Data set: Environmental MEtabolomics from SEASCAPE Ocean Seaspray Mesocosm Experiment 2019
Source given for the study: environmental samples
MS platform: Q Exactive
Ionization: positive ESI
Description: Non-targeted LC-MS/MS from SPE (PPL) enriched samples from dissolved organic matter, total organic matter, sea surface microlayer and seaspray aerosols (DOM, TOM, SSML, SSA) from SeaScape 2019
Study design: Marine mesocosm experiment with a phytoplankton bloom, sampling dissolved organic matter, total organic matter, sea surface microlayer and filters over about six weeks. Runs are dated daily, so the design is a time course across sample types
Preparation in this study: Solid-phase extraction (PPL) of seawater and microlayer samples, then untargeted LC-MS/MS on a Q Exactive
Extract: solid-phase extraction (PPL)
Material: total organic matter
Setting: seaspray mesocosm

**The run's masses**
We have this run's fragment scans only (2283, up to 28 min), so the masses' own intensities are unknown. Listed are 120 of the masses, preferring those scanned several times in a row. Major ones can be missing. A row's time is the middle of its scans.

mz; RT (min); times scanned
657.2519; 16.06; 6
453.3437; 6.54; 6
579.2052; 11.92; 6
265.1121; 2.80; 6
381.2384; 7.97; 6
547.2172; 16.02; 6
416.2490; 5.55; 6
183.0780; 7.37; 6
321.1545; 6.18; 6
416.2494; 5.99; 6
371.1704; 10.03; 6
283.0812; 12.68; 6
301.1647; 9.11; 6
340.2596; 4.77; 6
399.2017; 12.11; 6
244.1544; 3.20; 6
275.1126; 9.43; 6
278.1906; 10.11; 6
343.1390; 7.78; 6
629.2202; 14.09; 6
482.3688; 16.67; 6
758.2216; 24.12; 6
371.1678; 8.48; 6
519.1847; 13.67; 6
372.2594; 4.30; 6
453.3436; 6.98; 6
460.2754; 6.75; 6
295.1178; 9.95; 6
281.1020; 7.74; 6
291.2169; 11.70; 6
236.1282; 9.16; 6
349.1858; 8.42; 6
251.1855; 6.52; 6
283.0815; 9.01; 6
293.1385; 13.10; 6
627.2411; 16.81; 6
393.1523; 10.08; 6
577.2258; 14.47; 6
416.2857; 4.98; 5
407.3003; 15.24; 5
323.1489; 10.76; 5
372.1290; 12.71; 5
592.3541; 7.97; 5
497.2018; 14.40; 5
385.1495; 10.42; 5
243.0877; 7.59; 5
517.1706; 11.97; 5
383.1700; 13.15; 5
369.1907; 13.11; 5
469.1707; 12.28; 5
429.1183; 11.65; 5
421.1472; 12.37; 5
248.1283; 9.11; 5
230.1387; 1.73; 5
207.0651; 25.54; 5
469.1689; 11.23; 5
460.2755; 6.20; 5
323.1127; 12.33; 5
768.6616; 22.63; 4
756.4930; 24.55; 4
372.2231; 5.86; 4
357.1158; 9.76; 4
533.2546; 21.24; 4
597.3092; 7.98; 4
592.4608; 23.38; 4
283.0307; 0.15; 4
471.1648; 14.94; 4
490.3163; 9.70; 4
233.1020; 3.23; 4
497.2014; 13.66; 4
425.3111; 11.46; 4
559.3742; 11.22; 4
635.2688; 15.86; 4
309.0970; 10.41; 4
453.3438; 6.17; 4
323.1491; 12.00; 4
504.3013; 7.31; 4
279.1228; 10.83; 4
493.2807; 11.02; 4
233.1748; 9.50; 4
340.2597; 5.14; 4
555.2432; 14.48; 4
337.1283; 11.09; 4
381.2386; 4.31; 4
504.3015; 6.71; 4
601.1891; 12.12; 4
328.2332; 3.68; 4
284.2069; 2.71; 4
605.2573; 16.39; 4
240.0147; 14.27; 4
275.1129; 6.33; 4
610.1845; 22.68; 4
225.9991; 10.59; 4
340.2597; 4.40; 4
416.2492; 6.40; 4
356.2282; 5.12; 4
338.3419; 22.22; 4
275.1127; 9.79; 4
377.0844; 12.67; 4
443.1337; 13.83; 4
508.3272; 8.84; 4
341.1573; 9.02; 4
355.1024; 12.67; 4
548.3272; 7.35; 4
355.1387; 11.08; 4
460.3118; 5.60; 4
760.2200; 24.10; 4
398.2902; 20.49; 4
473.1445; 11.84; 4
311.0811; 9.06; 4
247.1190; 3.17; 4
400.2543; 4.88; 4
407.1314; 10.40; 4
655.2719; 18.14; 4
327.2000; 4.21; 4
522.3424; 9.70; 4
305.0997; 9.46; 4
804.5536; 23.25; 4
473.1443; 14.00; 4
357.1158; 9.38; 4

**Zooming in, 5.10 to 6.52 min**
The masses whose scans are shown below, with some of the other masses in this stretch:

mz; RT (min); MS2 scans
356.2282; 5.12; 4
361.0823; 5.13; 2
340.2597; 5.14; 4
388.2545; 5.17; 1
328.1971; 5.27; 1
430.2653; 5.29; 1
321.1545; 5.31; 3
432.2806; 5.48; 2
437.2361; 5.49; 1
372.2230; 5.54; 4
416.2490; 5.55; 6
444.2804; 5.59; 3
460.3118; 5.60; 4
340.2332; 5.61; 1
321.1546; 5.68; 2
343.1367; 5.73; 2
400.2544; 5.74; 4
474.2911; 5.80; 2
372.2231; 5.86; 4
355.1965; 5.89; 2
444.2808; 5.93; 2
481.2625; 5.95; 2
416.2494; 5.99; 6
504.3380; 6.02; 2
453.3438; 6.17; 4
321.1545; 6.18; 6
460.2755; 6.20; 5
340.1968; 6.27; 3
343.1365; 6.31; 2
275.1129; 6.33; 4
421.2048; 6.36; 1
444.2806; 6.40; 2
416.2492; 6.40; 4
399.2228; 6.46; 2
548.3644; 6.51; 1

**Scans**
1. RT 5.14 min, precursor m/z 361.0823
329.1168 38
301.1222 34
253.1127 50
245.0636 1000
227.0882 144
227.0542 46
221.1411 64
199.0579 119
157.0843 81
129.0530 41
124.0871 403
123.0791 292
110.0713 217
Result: By mass alone: 124.0871 C6H10N3+, 110.0713 C5H8N3+. No confident formula. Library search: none.

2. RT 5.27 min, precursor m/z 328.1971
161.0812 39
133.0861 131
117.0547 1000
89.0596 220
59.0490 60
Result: Likely formula C13H26O8 ([M+NH4]+, ion C13H30NO8+). Estimated probability 0.98. Likely class: Carboxylic acids and derivatives.
Candidates for C13H26O8 [M+NH4]+, with the chance of each:
- COC(=O)COCCOCCOCCOCCOCCO (23%)
- other (77%)
Peak formulas, by exact mass:
- 59.0490: C3H7O+
- 89.0596: C4H9O2+
- 117.0547: C5H9O3+
- 133.0861: C6H13O3+

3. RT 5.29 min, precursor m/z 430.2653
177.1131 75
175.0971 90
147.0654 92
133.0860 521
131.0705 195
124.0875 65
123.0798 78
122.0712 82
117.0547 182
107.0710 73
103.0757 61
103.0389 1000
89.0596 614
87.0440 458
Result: [M+NH4]+ of C18H36O10; best candidate, uncertain: CCOC(=O)COCCOCCOCCOCCOCCOCCOCCO. Estimated probability 0.69. Likely class: Carboxylic acids and derivatives.
Candidates for C18H36O10 [M+NH4]+, with the chance of each:
- CCOC(=O)COCCOCCOCCOCCOCCOCCOCCO (69%)
- COC(=O)CCOCCOCCOCCOCCOCCOCCOCCO (5%)
- other (26%)
Peak formulas, by exact mass:
- 87.0440: C4H7O2+
- 89.0596: C4H9O2+
- 103.0389: C4H7O3+
- 103.0757: C5H11O2+
- 107.0710: C4H11O3+
- 117.0547: C5H9O3+
- 123.0798: C8H11O+
- 131.0705: C6H11O3+
- 133.0860: C6H13O3+
- 147.0654: C6H11O4+
- 175.0971: C8H15O4+
- 177.1131: C8H17O4+

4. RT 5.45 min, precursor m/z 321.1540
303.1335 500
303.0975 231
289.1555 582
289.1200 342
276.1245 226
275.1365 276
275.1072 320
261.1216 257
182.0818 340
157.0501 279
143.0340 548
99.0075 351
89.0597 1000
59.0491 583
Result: By mass alone: 143.0340 C6H7O4+, 99.0075 C4H3O3+, 89.0597 C4H9O2+, 59.0491 C3H7O+. No confident formula. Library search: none.

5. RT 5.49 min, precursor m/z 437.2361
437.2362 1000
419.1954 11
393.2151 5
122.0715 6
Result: Ion formula probably C18H38NaO10+. A better scan would help confirm this.

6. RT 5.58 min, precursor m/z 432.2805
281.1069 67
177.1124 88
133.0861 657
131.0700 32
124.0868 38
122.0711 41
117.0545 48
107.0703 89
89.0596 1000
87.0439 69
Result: Likely Nonaethylene glycol, OCCOCCOCCOCCOCCOCCOCCOCCOCCO (C18H38O10, [M+NH4]+). Estimated probability 0.84. Likely class: Organooxygen compounds.
Candidates for C18H38O10 [M+NH4]+, with the chance of each:
- Nonaethylene glycol, OCCOCCOCCOCCOCCOCCOCCOCCOCCO (84%)
- other (16%)
Peak formulas, by exact mass:
- 87.0439: C4H7O2+
- 89.0596: C4H9O2+
- 107.0703: C4H11O3+
- 117.0545: C5H9O3+
- 133.0861: C6H13O3+
- 177.1124: C8H17O4+

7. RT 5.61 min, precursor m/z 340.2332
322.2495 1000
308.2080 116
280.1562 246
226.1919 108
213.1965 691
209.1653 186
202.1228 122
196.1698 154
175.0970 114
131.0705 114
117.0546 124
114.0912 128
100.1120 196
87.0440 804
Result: Losses from the precursor: CH4O to 308.2080. By mass alone: 131.0705 C6H11O3+, 117.0546 C5H9O3+, 114.0912 C6H12NO+, 100.1120 C6H14N+, 87.0440 C4H7O2+. No confident formula. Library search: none.

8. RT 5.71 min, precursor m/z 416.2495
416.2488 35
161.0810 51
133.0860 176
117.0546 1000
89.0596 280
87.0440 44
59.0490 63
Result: Likely COC(=O)COCCOCCOCCOCCOCCOCCOCCO (C17H34O10, [M+NH4]+). Estimated probability 0.70. Likely class: Carboxylic acids and derivatives.
Candidates for C17H34O10 [M+NH4]+, with the chance of each:
- COC(=O)COCCOCCOCCOCCOCCOCCOCCO (70%)
- O=C(O)CCOCCOCCOCCOCCOCCOCCOCCO (4%)
- other (26%)
Peak formulas, by exact mass:
- 59.0490: C3H7O+
- 87.0440: C4H7O2+
- 89.0596: C4H9O2+
- 117.0546: C5H9O3+
- 133.0860: C6H13O3+
- 161.0810: C7H13O4+
- 416.2488: C17H38NO10+ precursor

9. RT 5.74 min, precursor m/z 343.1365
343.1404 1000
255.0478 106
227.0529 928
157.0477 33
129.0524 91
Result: Candidate ion formulas, none certain: C14H24NaO8+ 0.80. If right, neutral C14H24O8, [M+Na]+. Under C14H24NaO8+: peaks explained: 255.0478 C9H12NaO7+, 227.0529 C8H12NaO6+, 129.0524 C4H10NaO3+. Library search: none.

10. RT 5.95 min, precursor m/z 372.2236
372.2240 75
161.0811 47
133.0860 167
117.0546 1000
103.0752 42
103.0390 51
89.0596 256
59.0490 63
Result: Likely COC(=O)COCCOCCOCCOCCOCCOCCO (C15H30O9, [M+NH4]+). Estimated probability 0.73. Likely class: Carboxylic acids and derivatives.
Candidates for C15H30O9 [M+NH4]+, with the chance of each:
- COC(=O)COCCOCCOCCOCCOCCOCCO (73%)
- O=C(O)CCOCCOCCOCCOCCOCCOCCO (5%)
- other (22%)
Peak formulas, by exact mass:
- 59.0490: C3H7O+
- 89.0596: C4H9O2+
- 103.0390: C4H7O3+
- 103.0752: C5H11O2+
- 117.0546: C5H9O3+
- 133.0860: C6H13O3+
- 161.0811: C7H13O4+
- 372.2240: C15H34NO9+ precursor

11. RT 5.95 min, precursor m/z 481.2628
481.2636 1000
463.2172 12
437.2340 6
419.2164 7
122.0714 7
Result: Ion formula probably C20H42NaO11+. A better scan would help confirm this.

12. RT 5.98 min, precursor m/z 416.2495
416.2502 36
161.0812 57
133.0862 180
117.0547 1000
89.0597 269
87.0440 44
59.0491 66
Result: Likely COC(=O)COCCOCCOCCOCCOCCOCCOCCO (C17H34O10, [M+NH4]+). Estimated probability 0.70. Likely class: Carboxylic acids and derivatives.
Candidates for C17H34O10 [M+NH4]+, with the chance of each:
- COC(=O)COCCOCCOCCOCCOCCOCCOCCO (70%)
- O=C(O)CCOCCOCCOCCOCCOCCOCCOCCO (4%)
- other (26%)
Peak formulas, by exact mass:
- 59.0491: C3H7O+
- 87.0440: C4H7O2+
- 89.0597: C4H9O2+
- 117.0547: C5H9O3+
- 133.0862: C6H13O3+
- 161.0812: C7H13O4+
- 416.2502: C17H38NO10+ precursor

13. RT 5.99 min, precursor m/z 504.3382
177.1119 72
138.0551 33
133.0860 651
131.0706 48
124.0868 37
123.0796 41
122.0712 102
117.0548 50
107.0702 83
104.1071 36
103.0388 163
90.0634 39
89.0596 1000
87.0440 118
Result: Likely formula C22H46O11 ([M+NH4]+, ion C22H50NO11+). Estimated probability 0.86.
Candidates for C22H46O11 [M+NH4]+, with the chance of each:
- CCOCCOCCOCCOCCOCCOCCOCCOCCOCCOCCO (10%)
- OCCOCCOCCOCCOCCCCOCCOCCOCCOCCOCCO (7%)
- other (83%)
Peak formulas, by exact mass:
- 87.0440: C4H7O2+
- 89.0596: C4H9O2+
- 103.0388: C4H7O3+
- 107.0702: C4H11O3+
- 117.0548: C5H9O3+
- 123.0796: C8H11O+
- 131.0706: C6H11O3+
- 133.0860: C6H13O3+
- 177.1119: C8H17O4+

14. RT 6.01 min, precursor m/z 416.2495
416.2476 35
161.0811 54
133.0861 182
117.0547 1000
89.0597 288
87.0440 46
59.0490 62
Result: Likely COC(=O)COCCOCCOCCOCCOCCOCCOCCO (C17H34O10, [M+NH4]+). Estimated probability 0.70. Likely class: Carboxylic acids and derivatives.
Candidates for C17H34O10 [M+NH4]+, with the chance of each:
- COC(=O)COCCOCCOCCOCCOCCOCCOCCO (70%)
- O=C(O)CCOCCOCCOCCOCCOCCOCCOCCO (4%)
- other (26%)
Peak formulas, by exact mass:
- 59.0490: C3H7O+
- 87.0440: C4H7O2+
- 89.0597: C4H9O2+
- 117.0547: C5H9O3+
- 133.0861: C6H13O3+
- 161.0811: C7H13O4+
- 416.2476: C17H38NO10+ precursor

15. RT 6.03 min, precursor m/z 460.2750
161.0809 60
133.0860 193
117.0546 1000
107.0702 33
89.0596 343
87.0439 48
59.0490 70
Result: Likely COC(=O)COCCOCCOCCOCCOCCOCCOCCOCCO (C19H38O11, [M+NH4]+). Estimated probability 0.73. Likely class: Carboxylic acids and derivatives.
Candidates for C19H38O11 [M+NH4]+, with the chance of each:
- COC(=O)COCCOCCOCCOCCOCCOCCOCCOCCO (73%)
- O=C(O)CCOCCOCCOCCOCCOCCOCCOCCOCCO (5%)
- other (22%)
Peak formulas, by exact mass:
- 59.0490: C3H7O+
- 87.0439: C4H7O2+
- 89.0596: C4H9O2+
- 117.0546: C5H9O3+
- 133.0860: C6H13O3+
- 161.0809: C7H13O4+

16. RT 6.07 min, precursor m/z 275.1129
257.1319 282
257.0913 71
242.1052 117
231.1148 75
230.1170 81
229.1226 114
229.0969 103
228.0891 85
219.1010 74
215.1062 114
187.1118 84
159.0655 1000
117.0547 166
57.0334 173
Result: Ion formula probably C12H19O7+. Estimated probability 0.61.
Candidates for C12H18O7 [M+H]+, with the chance of each:
- 2,3-diacetyloxypropyl 4-oxopentanoate, CC(=O)CCC(=O)OCC(COC(C)=O)OC(C)=O (20%)
- CC(=O)CCC(=O)OC(COC(C)=O)COC(C)=O (in silico) (9%)
- other (71%)
Peak formulas, by exact mass:
- 57.0334: C3H5O+
- 117.0547: C5H9O3+
- 159.0655: C7H11O4+

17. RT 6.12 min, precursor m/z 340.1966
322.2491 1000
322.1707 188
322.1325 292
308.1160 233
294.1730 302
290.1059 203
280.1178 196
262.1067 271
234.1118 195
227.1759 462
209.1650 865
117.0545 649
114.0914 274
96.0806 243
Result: By mass alone: 117.0545 C5H9O3+, 114.0914 C6H12NO+, 96.0806 C6H10N+. No confident formula. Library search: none.

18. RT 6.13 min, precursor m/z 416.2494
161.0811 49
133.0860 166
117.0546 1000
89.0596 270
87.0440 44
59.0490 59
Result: Likely COC(=O)COCCOCCOCCOCCOCCOCCOCCO (C17H34O10, [M+NH4]+). Estimated probability 0.70. Likely class: Carboxylic acids and derivatives.
Candidates for C17H34O10 [M+NH4]+, with the chance of each:
- COC(=O)COCCOCCOCCOCCOCCOCCOCCO (70%)
- O=C(O)CCOCCOCCOCCOCCOCCOCCOCCO (4%)
- other (26%)
Peak formulas, by exact mass:
- 59.0490: C3H7O+
- 87.0440: C4H7O2+
- 89.0596: C4H9O2+
- 117.0546: C5H9O3+
- 133.0860: C6H13O3+
- 161.0811: C7H13O4+

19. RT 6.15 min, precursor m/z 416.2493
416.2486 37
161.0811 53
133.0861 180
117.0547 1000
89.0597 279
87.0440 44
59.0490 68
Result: Likely COC(=O)COCCOCCOCCOCCOCCOCCOCCO (C17H34O10, [M+NH4]+). Estimated probability 0.70. Likely class: Carboxylic acids and derivatives.
Candidates for C17H34O10 [M+NH4]+, with the chance of each:
- COC(=O)COCCOCCOCCOCCOCCOCCOCCO (70%)
- O=C(O)CCOCCOCCOCCOCCOCCOCCOCCO (4%)
- other (26%)
Peak formulas, by exact mass:
- 59.0490: C3H7O+
- 87.0440: C4H7O2+
- 89.0597: C4H9O2+
- 117.0547: C5H9O3+
- 133.0861: C6H13O3+
- 161.0811: C7H13O4+
- 416.2486: C17H38NO10+ precursor

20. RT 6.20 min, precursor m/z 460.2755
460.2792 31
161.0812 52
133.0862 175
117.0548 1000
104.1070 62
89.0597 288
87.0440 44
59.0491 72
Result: Likely COC(=O)COCCOCCOCCOCCOCCOCCOCCOCCO (C19H38O11, [M+NH4]+). Estimated probability 0.73.
Candidates for C19H38O11 [M+NH4]+, with the chance of each:
- COC(=O)COCCOCCOCCOCCOCCOCCOCCOCCO (73%)
- O=C(O)CCOCCOCCOCCOCCOCCOCCOCCOCCO (5%)
- other (22%)
Peak formulas, by exact mass:
- 59.0491: C3H7O+
- 87.0440: C4H7O2+
- 89.0597: C4H9O2+
- 117.0548: C5H9O3+
- 133.0862: C6H13O3+
- 161.0812: C7H13O4+
- 460.2792: C19H42NO11+ precursor

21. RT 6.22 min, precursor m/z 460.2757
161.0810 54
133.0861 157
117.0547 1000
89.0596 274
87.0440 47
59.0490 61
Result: Likely COC(=O)COCCOCCOCCOCCOCCOCCOCCOCCO (C19H38O11, [M+NH4]+). Estimated probability 0.73. Likely class: Carboxylic acids and derivatives.
Candidates for C19H38O11 [M+NH4]+, with the chance of each:
- COC(=O)COCCOCCOCCOCCOCCOCCOCCOCCO (73%)
- O=C(O)CCOCCOCCOCCOCCOCCOCCOCCOCCO (5%)
- other (22%)
Peak formulas, by exact mass:
- 59.0490: C3H7O+
- 87.0440: C4H7O2+
- 89.0596: C4H9O2+
- 117.0547: C5H9O3+
- 133.0861: C6H13O3+
- 161.0810: C7H13O4+

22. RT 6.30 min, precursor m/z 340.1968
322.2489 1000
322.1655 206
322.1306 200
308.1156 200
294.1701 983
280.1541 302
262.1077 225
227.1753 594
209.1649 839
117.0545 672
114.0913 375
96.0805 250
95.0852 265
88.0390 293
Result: By mass alone: 117.0545 C5H9O3+, 114.0913 C6H12NO+, 96.0805 C6H10N+, 95.0852 C7H11+, 88.0390 C3H6NO2+. No confident formula. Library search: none.

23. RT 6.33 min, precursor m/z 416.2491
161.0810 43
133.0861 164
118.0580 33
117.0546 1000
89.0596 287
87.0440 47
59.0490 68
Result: Likely COC(=O)COCCOCCOCCOCCOCCOCCOCCO (C17H34O10, [M+NH4]+). Estimated probability 0.70. Likely class: Carboxylic acids and derivatives.
Candidates for C17H34O10 [M+NH4]+, with the chance of each:
- COC(=O)COCCOCCOCCOCCOCCOCCOCCO (70%)
- O=C(O)CCOCCOCCOCCOCCOCCOCCOCCO (4%)
- other (26%)
Peak formulas, by exact mass:
- 59.0490: C3H7O+
- 87.0440: C4H7O2+
- 89.0596: C4H9O2+
- 117.0546: C5H9O3+
- 133.0861: C6H13O3+
- 161.0810: C7H13O4+

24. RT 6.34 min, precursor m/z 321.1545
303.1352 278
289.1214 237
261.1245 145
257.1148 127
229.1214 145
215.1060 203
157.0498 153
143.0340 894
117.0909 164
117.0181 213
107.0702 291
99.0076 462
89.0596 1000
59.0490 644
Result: By mass alone: 157.0498 C7H9O4+, 143.0340 C6H7O4+, 117.0909 C6H13O2+, 107.0702 C4H11O3+, 99.0076 C4H3O3+, 89.0596 C4H9O2+, 59.0490 C3H7O+. No confident formula. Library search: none.

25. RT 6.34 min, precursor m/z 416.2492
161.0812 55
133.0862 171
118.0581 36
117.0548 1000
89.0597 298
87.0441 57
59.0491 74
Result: Likely COC(=O)COCCOCCOCCOCCOCCOCCOCCO (C17H34O10, [M+NH4]+). Estimated probability 0.70. Likely class: Carboxylic acids and derivatives.
Candidates for C17H34O10 [M+NH4]+, with the chance of each:
- COC(=O)COCCOCCOCCOCCOCCOCCOCCO (70%)
- O=C(O)CCOCCOCCOCCOCCOCCOCCOCCO (4%)
- other (26%)
Peak formulas, by exact mass:
- 59.0491: C3H7O+
- 87.0441: C4H7O2+
- 89.0597: C4H9O2+
- 117.0548: C5H9O3+
- 133.0862: C6H13O3+
- 161.0812: C7H13O4+

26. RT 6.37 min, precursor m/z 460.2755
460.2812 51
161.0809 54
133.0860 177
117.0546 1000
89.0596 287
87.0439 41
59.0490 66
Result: Likely COC(=O)COCCOCCOCCOCCOCCOCCOCCOCCO (C19H38O11, [M+NH4]+). Estimated probability 0.74. Likely class: Carboxylic acids and derivatives.
Candidates for C19H38O11 [M+NH4]+, with the chance of each:
- COC(=O)COCCOCCOCCOCCOCCOCCOCCOCCO (74%)
- O=C(O)CCOCCOCCOCCOCCOCCOCCOCCOCCO (5%)
- other (21%)
Peak formulas, by exact mass:
- 59.0490: C3H7O+
- 87.0439: C4H7O2+
- 89.0596: C4H9O2+
- 117.0546: C5H9O3+
- 133.0860: C6H13O3+
- 161.0809: C7H13O4+

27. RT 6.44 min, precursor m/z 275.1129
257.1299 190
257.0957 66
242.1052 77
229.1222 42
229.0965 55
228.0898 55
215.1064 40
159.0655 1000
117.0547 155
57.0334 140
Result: Ion formula probably C12H19O7+. Estimated probability 0.57.
Candidates for C12H18O7 [M+H]+, with the chance of each:
- 2,3-diacetyloxypropyl 4-oxopentanoate, CC(=O)CCC(=O)OCC(COC(C)=O)OC(C)=O (9%)
- CC(=O)CCC(=O)OC(COC(C)=O)COC(C)=O (in silico) (8%)
- other (83%)
Peak formulas, by exact mass:
- 57.0334: C3H5O+
- 117.0547: C5H9O3+
- 159.0655: C7H11O4+

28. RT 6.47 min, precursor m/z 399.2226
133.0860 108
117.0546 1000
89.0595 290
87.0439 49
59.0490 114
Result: Appears at about the same time as scan 23, and the two masses fit one molecule, C17H34O10, as [M+NH4]+ there and [M+H]+ here. [M+H]+ of C17H34O10; best candidate, uncertain: COC(=O)COCCOCCOCCOCCOCCOCCOCCO. Estimated probability 0.60. Likely class: Carboxylic acids and derivatives.
Candidates for C17H34O10 [M+H]+, with the chance of each:
- COC(=O)COCCOCCOCCOCCOCCOCCOCCO (60%)
- O=C(O)CCOCCOCCOCCOCCOCCOCCOCCO (5%)
- other (35%)
Peak formulas, by exact mass:
- 59.0490: C3H7O+
- 87.0439: C4H7O2+
- 89.0595: C4H9O2+
- 117.0546: C5H9O3+
- 133.0860: C6H13O3+

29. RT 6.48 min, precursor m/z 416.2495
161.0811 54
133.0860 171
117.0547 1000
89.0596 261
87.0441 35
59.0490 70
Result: Likely COC(=O)COCCOCCOCCOCCOCCOCCOCCO (C17H34O10, [M+NH4]+). Estimated probability 0.70.
Candidates for C17H34O10 [M+NH4]+, with the chance of each:
- COC(=O)COCCOCCOCCOCCOCCOCCOCCO (70%)
- O=C(O)CCOCCOCCOCCOCCOCCOCCOCCO (4%)
- other (26%)
Peak formulas, by exact mass:
- 59.0490: C3H7O+
- 89.0596: C4H9O2+
- 117.0547: C5H9O3+
- 133.0860: C6H13O3+
- 161.0811: C7H13O4+

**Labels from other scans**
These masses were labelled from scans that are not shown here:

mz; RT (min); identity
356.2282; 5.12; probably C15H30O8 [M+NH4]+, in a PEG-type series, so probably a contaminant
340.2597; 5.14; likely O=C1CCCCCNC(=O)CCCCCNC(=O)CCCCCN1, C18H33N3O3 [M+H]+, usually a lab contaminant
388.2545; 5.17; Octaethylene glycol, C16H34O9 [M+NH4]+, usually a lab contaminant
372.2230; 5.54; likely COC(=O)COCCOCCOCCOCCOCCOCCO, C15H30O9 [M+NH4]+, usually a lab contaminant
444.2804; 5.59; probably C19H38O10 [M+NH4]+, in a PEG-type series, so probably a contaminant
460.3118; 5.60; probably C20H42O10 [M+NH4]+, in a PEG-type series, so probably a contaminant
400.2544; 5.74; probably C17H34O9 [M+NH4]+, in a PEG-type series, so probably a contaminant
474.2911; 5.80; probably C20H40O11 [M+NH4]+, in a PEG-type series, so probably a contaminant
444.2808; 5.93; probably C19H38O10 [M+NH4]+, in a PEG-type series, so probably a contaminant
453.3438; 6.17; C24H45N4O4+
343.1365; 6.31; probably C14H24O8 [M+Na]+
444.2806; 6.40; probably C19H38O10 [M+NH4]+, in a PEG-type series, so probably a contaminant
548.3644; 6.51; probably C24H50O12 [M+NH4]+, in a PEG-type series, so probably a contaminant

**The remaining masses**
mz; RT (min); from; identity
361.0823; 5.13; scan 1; not assigned
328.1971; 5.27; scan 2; probably C13H26O8 [M+NH4]+, in a PEG-type series, so probably a contaminant
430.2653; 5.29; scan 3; tentatively CCOC(=O)COCCOCCOCCOCCOCCOCCOCCO, C18H36O10 [M+NH4]+, usually a lab contaminant
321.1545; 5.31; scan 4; not assigned
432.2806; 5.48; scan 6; likely Nonaethylene glycol, C18H38O10 [M+NH4]+, usually a lab contaminant
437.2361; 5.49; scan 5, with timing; probably [M+Na]+ of the molecule that gives 432.2806 (likely Nonaethylene glycol), usually a lab contaminant
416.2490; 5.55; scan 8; likely COC(=O)COCCOCCOCCOCCOCCOCCOCCO, C17H34O10 [M+NH4]+, usually a lab contaminant
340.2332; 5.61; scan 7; not assigned
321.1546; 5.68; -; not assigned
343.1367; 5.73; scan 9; not assigned
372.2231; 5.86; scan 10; likely COC(=O)COCCOCCOCCOCCOCCOCCO, C15H30O9 [M+NH4]+, usually a lab contaminant
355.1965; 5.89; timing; probably [M+H]+ of the molecule that gives 372.2231 (likely COC(=O)COCCOCCOCCOCCOCCOCCO), usually a lab contaminant
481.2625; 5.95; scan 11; tentatively C20H42NaO11+
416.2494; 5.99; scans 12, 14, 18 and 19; likely COC(=O)COCCOCCOCCOCCOCCOCCOCCO, C17H34O10 [M+NH4]+, usually a lab contaminant
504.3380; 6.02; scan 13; probably C22H46O11 [M+NH4]+, in a PEG-type series, so probably a contaminant
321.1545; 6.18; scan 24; not assigned
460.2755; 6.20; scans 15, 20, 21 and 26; likely COC(=O)COCCOCCOCCOCCOCCOCCOCCOCCO, C19H38O11 [M+NH4]+, usually a lab contaminant
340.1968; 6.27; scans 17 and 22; not assigned
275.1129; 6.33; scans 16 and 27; tentatively C12H19O7+
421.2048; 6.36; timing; probably [M+Na]+ of the molecule that gives 416.2492 (likely COC(=O)COCCOCCOCCOCCOCCOCCOCCO), usually a lab contaminant
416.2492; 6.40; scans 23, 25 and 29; likely COC(=O)COCCOCCOCCOCCOCCOCCOCCO, C17H34O10 [M+NH4]+, usually a lab contaminant
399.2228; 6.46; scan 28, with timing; probably [M+H]+ of the molecule that gives 416.2492 (likely COC(=O)COCCOCCOCCOCCOCCOCCOCCO), usually a lab contaminant

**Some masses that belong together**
- At 5.48 min, 2 masses probably come from one molecule, likely Nonaethylene glycol (C18H38O10), usually a lab contaminant: 432.2806 [M+NH4]+ and 437.2361 [M+Na]+.
- At 5.86 min, 2 masses probably come from one molecule, likely COC(=O)COCCOCCOCCOCCOCCOCCO (C15H30O9), usually a lab contaminant: 372.2231 [M+NH4]+ and 355.1965 [M+H]+.
- At 6.40 min, 3 masses probably come from one molecule, likely COC(=O)COCCOCCOCCOCCOCCOCCOCCO (C17H34O10), usually a lab contaminant: 416.2492 [M+NH4]+, 399.2228 [M+H]+ and 421.2048 [M+Na]+.